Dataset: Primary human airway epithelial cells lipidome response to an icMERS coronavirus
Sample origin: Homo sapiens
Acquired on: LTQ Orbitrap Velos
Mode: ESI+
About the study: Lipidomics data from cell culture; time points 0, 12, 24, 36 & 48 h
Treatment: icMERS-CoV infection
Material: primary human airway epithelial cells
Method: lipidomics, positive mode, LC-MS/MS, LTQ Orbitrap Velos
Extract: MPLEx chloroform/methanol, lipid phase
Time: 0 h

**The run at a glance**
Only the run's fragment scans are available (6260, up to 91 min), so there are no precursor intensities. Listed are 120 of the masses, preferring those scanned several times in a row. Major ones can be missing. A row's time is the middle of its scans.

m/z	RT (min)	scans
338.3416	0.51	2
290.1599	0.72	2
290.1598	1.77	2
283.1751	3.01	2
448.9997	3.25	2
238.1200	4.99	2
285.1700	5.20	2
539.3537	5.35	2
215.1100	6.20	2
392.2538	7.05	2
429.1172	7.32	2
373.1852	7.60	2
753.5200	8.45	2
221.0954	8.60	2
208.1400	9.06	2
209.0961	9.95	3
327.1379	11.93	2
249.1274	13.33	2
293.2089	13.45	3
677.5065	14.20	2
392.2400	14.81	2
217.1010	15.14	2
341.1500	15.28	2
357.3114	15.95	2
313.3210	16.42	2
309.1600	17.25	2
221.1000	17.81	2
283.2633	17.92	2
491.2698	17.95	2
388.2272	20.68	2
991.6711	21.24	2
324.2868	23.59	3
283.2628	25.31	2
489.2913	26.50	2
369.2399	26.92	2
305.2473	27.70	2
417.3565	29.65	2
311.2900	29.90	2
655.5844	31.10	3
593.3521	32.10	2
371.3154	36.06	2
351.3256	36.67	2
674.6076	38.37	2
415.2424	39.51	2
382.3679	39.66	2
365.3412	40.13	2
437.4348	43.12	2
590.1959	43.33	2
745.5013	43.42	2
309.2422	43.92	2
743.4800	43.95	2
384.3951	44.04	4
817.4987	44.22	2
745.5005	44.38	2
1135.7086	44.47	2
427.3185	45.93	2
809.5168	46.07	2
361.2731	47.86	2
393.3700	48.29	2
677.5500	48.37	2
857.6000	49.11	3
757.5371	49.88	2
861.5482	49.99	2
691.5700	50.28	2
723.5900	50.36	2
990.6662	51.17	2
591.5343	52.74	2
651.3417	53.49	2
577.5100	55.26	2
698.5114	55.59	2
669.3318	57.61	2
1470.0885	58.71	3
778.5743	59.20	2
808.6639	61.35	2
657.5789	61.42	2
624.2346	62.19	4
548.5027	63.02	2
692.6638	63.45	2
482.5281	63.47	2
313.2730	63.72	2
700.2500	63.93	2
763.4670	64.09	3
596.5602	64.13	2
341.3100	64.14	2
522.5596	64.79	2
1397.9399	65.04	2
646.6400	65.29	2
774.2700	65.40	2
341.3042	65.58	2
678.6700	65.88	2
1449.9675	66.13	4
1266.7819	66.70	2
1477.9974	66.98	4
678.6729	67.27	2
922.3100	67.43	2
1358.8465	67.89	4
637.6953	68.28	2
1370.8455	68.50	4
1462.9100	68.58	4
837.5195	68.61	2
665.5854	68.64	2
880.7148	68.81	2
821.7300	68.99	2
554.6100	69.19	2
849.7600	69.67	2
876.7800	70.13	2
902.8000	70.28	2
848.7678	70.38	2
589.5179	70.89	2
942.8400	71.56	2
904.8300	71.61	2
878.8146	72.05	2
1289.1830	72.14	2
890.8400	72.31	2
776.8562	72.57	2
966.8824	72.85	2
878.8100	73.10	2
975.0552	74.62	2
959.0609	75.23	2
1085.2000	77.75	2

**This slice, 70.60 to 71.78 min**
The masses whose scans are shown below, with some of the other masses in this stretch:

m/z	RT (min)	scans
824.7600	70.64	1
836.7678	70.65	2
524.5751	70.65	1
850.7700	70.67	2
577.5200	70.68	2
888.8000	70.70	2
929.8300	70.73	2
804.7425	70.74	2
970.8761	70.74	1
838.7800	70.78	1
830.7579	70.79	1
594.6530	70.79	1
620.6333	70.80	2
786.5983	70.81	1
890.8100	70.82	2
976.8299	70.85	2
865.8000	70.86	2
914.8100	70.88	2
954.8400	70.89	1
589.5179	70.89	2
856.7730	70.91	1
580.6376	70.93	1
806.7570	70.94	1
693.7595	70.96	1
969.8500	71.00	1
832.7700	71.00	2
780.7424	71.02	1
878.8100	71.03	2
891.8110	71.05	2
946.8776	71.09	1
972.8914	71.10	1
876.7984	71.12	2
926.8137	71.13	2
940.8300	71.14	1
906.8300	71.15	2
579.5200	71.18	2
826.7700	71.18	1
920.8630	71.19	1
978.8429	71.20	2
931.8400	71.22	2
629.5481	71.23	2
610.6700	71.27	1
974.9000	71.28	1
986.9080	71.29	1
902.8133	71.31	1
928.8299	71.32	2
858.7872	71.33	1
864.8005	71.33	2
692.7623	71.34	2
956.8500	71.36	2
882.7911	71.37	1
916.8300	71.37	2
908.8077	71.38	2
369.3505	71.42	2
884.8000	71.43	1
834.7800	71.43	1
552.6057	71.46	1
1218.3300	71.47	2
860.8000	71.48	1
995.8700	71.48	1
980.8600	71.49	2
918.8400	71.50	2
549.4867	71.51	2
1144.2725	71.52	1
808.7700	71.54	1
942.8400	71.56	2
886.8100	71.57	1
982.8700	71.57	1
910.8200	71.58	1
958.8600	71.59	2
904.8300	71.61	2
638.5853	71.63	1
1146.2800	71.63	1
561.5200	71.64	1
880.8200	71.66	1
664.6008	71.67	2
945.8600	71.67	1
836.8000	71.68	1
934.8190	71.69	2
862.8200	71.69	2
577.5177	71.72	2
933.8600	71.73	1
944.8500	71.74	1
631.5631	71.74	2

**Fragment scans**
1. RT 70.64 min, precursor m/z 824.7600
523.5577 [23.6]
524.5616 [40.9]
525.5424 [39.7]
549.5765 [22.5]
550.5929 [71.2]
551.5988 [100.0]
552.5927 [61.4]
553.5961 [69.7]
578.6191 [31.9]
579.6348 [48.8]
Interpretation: Tentative composition C51H100NO6+. What was isolated is the M+2 isotope of that ion.

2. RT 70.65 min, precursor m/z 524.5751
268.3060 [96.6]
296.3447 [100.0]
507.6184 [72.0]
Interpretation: Tentative composition C35H74NO+.

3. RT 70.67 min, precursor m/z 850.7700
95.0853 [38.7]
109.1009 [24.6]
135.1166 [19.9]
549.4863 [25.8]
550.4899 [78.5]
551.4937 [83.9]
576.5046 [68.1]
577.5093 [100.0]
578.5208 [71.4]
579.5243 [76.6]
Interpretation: Tentative composition C53H102NO6+. What was isolated is the M+2 isotope of that ion. Estimated probability 0.63.

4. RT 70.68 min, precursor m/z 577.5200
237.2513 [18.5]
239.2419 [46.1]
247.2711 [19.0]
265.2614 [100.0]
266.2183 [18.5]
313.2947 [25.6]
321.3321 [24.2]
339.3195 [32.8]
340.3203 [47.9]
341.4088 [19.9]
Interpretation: The ion is C37H69O4+. This scan alone may not settle the call. Much of the strong signal is not assigned to this ion.

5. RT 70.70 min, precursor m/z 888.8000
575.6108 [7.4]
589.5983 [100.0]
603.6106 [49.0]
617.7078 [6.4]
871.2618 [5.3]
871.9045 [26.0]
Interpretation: Tentative composition C56H106NO6+.

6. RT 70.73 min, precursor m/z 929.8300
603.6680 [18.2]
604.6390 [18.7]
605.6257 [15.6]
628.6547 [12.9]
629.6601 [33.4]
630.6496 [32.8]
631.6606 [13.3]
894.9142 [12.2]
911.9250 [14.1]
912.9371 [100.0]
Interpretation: Tentative composition C58H109N2O6+. Another ion of the same compound would help confirm this. Estimated probability 0.89.
Assigned peaks:
604.6390: C41H82NO+
605.6257: C41H81O2+
629.6601: C44H85O+
630.6496: C43H84NO+

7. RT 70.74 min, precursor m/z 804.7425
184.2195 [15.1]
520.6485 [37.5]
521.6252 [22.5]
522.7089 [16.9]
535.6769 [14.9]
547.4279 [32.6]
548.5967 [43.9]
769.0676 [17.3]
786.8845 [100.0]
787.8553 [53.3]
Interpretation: Tentative composition C51H98NO5+. This scan alone may not settle the call.

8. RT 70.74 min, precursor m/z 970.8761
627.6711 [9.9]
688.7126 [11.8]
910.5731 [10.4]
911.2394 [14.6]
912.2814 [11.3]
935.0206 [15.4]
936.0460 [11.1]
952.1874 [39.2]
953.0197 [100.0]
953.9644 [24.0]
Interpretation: Tentative composition C62H116NO6+. Much of the strong signal is not assigned to this ion.

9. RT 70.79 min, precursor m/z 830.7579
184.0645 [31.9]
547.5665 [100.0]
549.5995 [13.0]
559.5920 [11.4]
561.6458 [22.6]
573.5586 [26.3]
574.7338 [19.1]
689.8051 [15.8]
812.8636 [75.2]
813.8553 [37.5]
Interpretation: Tentative composition C53H100NO5+.

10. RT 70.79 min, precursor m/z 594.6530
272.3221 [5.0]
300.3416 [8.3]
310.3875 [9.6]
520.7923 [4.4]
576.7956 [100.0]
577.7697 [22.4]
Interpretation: Tentative composition C40H84NO+.

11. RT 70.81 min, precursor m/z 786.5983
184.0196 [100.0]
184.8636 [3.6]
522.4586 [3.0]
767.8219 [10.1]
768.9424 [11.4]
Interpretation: Tentative composition C44H85NO8P+. This scan alone may not settle the call.

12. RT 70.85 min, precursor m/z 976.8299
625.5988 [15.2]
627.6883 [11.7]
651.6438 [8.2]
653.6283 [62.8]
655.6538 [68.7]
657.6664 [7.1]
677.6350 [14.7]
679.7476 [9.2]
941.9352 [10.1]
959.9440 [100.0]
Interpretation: Tentative composition C63H110NO6+.

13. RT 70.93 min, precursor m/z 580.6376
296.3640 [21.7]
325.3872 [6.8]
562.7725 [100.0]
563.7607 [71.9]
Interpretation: Likely inorganic or metal-containing ion. Estimated probability 0.80.

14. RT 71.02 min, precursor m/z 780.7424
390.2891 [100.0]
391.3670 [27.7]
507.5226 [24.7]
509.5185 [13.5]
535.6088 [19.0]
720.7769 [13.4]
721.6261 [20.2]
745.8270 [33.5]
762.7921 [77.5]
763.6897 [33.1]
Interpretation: Tentative composition C49H98NO5+.

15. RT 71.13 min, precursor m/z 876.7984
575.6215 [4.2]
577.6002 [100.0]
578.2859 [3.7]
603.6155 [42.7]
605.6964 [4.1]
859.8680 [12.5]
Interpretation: The ion is C55H106NO6+. This scan alone may not settle the call.

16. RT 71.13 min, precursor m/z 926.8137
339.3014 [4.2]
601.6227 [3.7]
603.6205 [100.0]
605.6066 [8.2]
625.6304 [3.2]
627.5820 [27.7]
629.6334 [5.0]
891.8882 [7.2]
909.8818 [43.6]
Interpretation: Tentative composition C59H108NO6+.

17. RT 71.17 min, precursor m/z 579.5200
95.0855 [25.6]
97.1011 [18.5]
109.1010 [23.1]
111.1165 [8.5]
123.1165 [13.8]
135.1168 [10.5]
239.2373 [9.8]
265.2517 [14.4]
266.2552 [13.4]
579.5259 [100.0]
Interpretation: Small ions: 135.1168 C10H15+, 123.1165 C9H15+, 111.1165 C8H15+, 109.1010 C8H13+, 97.1011 C7H13+, 95.0855 C7H11+.

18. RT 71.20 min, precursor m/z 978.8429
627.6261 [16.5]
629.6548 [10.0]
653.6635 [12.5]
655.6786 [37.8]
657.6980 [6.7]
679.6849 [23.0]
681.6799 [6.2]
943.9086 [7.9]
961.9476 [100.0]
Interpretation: Tentative composition C63H112NO6+. Much of the strong signal is not assigned to this ion.

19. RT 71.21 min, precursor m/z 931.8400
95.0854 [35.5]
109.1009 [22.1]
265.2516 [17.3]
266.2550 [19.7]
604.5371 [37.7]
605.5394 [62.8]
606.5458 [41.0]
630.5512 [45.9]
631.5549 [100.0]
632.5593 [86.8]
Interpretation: Tentative composition C58H111N2O6+. Another ion of the same compound would help confirm this. Estimated probability 0.55.
Assigned peaks:
95.0854: C7H11+
109.1009: C8H13+
265.2516: C18H33O+
605.5394: C38H71NO4+•
606.5458: C38H72NO4+
631.5549: C40H73NO4+•
632.5593: C40H74NO4+

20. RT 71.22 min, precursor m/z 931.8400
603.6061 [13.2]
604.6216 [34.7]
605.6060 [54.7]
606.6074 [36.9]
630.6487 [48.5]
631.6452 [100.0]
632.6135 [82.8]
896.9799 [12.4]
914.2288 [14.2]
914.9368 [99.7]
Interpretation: Tentative composition C58H111N2O6+. Another ion of the same compound would help confirm this. Estimated probability 0.70.
Assigned peaks:
603.6061: C41H79O2+
631.6452: C42H83N2O+

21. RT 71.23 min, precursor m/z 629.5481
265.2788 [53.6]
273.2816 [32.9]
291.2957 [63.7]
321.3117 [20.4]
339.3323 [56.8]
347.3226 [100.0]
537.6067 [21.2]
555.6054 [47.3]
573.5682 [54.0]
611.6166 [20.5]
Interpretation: The ion is C41H73O4+. This scan alone may not settle the call. Much of the strong signal is not assigned to this ion.

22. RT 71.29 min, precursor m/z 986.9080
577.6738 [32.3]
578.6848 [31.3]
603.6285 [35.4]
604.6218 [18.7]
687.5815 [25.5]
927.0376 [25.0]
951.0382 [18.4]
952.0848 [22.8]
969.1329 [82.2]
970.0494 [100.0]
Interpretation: Tentative composition C63H120NO6+.

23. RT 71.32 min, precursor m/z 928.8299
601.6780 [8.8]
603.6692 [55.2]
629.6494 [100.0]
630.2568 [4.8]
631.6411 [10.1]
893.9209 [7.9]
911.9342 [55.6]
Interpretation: Tentative composition C59H110NO6+. This scan alone may not settle the call. Estimated probability 0.75.
Assigned peaks:
631.6411: C43H83O2+

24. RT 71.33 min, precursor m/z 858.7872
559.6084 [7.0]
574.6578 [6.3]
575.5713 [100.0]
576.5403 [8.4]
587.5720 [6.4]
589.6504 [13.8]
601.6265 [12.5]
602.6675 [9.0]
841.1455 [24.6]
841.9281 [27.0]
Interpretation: Tentative composition C55H104NO5+. This scan alone may not settle the call.

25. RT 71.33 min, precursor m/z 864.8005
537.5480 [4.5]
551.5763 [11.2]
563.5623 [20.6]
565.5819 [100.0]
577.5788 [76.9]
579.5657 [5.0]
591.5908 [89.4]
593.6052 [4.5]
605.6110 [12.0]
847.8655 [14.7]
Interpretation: The ion is C54H106NO6+. Estimated probability 0.97. Class: Glycerolipids. This scan alone may not settle the call.
Assigned peaks:
551.5763: C37H75O2+

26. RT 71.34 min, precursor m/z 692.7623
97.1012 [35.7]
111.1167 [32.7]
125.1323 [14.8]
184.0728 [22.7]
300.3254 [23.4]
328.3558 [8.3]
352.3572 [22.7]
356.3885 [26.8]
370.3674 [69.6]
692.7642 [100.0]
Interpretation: Small ions: 125.1323 C9H17+, 111.1167 C8H15+, 97.1012 C7H13+.

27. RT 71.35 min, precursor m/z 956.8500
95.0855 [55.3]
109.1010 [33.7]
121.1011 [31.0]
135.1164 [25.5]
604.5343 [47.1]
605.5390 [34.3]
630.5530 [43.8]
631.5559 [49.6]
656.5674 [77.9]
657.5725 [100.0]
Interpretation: Tentative composition C61H112NO6+. What was isolated is the M+2 isotope of that ion. Estimated probability 0.67.

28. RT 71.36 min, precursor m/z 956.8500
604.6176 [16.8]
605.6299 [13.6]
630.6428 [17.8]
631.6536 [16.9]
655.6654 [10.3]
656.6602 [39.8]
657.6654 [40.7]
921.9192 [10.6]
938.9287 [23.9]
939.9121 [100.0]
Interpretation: Tentative composition C61H112NO6+. What was isolated is the M+2 isotope of that ion.

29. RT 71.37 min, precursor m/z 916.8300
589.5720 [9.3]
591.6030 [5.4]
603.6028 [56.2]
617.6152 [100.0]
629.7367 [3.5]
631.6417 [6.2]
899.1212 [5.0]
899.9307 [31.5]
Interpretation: Tentative composition C58H110NO6+. This scan alone may not settle the call.

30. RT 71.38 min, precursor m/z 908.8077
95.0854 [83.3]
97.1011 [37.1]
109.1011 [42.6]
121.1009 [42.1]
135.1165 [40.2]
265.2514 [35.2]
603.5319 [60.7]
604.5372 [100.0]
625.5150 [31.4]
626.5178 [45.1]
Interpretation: Small ions: 135.1165 C10H15+, 121.1009 C9H13+, 109.1011 C8H13+, 97.1011 C7H13+, 95.0854 C7H11+.

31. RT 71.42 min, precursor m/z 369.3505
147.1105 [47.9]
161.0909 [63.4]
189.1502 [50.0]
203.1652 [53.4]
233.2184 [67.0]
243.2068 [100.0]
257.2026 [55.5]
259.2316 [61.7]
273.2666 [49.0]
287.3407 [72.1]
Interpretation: The ion is C27H45+. This scan alone may not settle the call. Much of the strong signal is not assigned to this ion.

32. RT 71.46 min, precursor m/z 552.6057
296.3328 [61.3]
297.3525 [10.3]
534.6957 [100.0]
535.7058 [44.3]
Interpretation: Tentative composition C37H78NO+.

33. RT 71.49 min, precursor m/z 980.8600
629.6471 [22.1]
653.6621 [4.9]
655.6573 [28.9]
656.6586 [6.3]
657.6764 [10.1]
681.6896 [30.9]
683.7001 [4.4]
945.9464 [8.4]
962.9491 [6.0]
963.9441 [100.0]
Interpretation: Tentative composition C63H114NO6+. Much of the strong signal is not assigned to this ion.

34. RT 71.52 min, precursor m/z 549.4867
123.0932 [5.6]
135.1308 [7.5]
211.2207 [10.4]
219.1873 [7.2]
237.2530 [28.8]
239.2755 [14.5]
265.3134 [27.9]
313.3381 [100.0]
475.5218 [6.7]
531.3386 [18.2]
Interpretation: The ion is C35H65O4+. This scan alone may not settle the call.

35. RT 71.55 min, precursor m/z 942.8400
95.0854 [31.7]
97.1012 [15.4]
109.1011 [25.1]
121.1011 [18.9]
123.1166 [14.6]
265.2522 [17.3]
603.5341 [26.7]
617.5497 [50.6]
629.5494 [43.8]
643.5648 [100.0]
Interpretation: Tentative composition C60H112NO6+.
Assigned peaks:
95.0854: C7H11+
97.1012: C7H13+
109.1011: C8H13+
121.1011: C9H13+
123.1166: C9H15+
265.2522: C18H33O+
603.5341: C39H71O4+
617.5497: C40H73O4+
629.5494: C41H73O4+
643.5648: C42H75O4+

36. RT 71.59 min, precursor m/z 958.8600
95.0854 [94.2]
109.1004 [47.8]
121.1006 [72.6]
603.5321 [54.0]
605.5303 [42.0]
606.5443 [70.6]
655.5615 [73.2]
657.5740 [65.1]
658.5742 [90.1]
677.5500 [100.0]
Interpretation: Small ions: 121.1006 C9H13+, 109.1004 C8H13+, 95.0854 C7H11+.

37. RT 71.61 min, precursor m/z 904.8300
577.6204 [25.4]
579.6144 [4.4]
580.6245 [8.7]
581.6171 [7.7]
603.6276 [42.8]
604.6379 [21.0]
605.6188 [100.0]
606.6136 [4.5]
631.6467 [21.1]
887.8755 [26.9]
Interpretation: Tentative composition C57H110NO6+. Estimated probability 0.89.
Assigned peaks:
604.6379: C41H82NO+
605.6188: C41H81O2+
606.6136: C40H80NO2+

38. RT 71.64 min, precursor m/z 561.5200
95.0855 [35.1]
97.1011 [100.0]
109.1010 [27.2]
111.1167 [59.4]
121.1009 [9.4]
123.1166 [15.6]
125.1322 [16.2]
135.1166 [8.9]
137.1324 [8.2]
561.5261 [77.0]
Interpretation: Small ions: 137.1324 C10H17+, 135.1166 C10H15+, 125.1322 C9H17+, 123.1166 C9H15+, 121.1009 C9H13+, 111.1167 C8H15+, 109.1010 C8H13+, 97.1011 C7H13+, 95.0855 C7H11+. Candidate ion formulas, none certain: C32H69N2O5+ 0.46; C37H69O3+ 0.15.

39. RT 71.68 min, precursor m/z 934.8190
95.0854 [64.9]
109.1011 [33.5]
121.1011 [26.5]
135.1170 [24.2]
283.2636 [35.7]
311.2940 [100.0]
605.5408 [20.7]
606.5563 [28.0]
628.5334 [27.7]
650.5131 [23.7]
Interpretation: Small ions: 135.1170 C10H15+, 121.1011 C9H13+, 109.1011 C8H13+, 95.0854 C7H11+.

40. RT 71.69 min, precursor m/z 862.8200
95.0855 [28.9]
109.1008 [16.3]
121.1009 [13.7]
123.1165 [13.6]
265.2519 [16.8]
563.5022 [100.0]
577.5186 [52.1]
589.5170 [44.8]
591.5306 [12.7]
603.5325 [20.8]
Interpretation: Small ions: 123.1165 C9H15+, 121.1009 C9H13+, 109.1008 C8H13+, 95.0855 C7H11+.

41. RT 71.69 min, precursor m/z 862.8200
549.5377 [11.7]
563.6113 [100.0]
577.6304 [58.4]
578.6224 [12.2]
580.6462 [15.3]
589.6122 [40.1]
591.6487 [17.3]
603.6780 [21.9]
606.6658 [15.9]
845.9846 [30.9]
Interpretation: Tentative composition C55H108NO5+. Estimated probability 0.60.
Assigned peaks:
563.6113: C39H79O+
577.6304: C40H81O+
578.6224: C39H80NO+
603.6780: C43H87+

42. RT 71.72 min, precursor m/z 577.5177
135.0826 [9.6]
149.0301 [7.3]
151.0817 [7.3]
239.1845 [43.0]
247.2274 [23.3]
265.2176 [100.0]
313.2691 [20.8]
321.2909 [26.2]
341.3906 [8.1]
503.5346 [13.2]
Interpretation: Tentative composition C37H69O4+. Estimated probability 0.60.
Assigned peaks:
247.2274: C14H31O3+
265.2176: C17H29O2+

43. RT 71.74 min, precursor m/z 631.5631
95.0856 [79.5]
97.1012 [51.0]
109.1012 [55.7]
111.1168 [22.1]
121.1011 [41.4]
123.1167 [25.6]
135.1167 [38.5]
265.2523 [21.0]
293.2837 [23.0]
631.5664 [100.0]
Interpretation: The ion is C41H75O4+. Estimated probability 0.99. Class: Glycerolipids.
Assigned peaks:
95.0856: C7H11+
97.1012: C7H13+
109.1012: C8H13+
111.1168: C8H15+
121.1011: C9H13+
123.1167: C9H15+
135.1167: C10H15+
265.2523: C18H33O+
293.2837: C20H37O+
631.5664: precursor

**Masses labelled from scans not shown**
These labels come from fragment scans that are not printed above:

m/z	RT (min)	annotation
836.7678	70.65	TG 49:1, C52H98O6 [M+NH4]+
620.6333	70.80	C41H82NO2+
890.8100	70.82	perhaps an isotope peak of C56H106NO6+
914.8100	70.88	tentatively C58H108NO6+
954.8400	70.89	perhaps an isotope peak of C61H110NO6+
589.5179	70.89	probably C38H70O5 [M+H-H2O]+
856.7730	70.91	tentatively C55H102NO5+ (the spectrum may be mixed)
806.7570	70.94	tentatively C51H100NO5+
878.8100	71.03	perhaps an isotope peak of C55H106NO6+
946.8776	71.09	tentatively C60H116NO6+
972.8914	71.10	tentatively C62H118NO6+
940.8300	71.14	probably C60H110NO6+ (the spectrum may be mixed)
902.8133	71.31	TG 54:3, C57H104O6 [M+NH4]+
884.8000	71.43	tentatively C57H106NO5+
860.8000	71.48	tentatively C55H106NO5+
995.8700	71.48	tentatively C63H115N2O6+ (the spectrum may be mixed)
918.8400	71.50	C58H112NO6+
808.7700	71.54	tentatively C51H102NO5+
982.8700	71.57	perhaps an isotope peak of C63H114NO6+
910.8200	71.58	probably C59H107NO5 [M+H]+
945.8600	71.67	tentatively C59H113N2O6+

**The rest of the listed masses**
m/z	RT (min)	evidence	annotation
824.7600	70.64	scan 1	perhaps an isotope peak of C51H100NO6+
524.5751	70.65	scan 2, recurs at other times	tentatively C35H74NO+ (perhaps background, or a peak's tail)
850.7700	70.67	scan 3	perhaps an isotope peak of C53H102NO6+
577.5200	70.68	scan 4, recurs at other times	probably C37H69O4+ (the spectrum may be mixed) (perhaps background, or a peak's tail)
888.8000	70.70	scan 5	tentatively C56H106NO6+
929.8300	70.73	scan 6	tentatively C58H109N2O6+
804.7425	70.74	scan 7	tentatively C51H98NO5+
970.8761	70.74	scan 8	tentatively C62H116NO6+ (the spectrum may be mixed)
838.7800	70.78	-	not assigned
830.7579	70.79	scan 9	tentatively C53H100NO5+
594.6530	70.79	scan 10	tentatively C40H84NO+
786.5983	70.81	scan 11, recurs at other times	tentatively C44H85NO8P+ (perhaps background, or a peak's tail)
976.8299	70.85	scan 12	tentatively C63H110NO6+
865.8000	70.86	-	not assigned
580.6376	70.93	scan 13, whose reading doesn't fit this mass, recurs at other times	not assigned (perhaps background, or a peak's tail)
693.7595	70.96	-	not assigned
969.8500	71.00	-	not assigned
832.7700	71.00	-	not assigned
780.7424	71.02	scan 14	tentatively C49H98NO5+
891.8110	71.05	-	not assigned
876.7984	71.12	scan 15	probably C55H106NO6+
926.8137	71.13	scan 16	tentatively C59H108NO6+
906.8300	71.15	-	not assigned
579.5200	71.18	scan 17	not assigned
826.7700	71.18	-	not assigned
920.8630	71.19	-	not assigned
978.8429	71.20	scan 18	tentatively C63H112NO6+ (the spectrum may be mixed)
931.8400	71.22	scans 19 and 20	tentatively C58H111N2O6+
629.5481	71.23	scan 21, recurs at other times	probably C41H73O4+ (the spectrum may be mixed) (perhaps background, or a peak's tail)
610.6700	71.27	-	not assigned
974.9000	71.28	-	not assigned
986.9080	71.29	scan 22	tentatively C63H120NO6+
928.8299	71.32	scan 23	tentatively C59H110NO6+
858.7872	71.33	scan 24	tentatively C55H104NO5+
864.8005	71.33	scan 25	probably C54H106NO6+
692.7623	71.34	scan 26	not assigned
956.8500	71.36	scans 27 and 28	perhaps an isotope peak of C61H112NO6+
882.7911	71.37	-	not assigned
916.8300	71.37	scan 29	tentatively C58H110NO6+
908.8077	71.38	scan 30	not assigned
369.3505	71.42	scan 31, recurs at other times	probably C27H45+ (the spectrum may be mixed) (perhaps background, or a peak's tail)
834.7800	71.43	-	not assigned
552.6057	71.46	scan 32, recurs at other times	tentatively C37H78NO+ (perhaps background, or a peak's tail)
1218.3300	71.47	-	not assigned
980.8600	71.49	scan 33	tentatively C63H114NO6+ (the spectrum may be mixed)
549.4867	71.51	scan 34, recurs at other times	probably C35H65O4+ (perhaps background, or a peak's tail)
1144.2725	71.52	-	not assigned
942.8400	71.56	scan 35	tentatively C60H112NO6+
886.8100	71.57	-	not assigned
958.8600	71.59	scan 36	not assigned
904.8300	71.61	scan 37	tentatively C57H110NO6+
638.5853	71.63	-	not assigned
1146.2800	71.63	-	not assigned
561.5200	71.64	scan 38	not assigned
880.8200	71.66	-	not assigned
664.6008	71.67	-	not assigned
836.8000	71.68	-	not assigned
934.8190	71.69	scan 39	not assigned
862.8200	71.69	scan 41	tentatively C55H108NO5+
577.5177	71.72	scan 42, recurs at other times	tentatively C37H69O4+ (perhaps background, or a peak's tail)
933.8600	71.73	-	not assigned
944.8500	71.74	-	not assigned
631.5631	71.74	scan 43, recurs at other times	C41H75O4+ (perhaps background, or a peak's tail)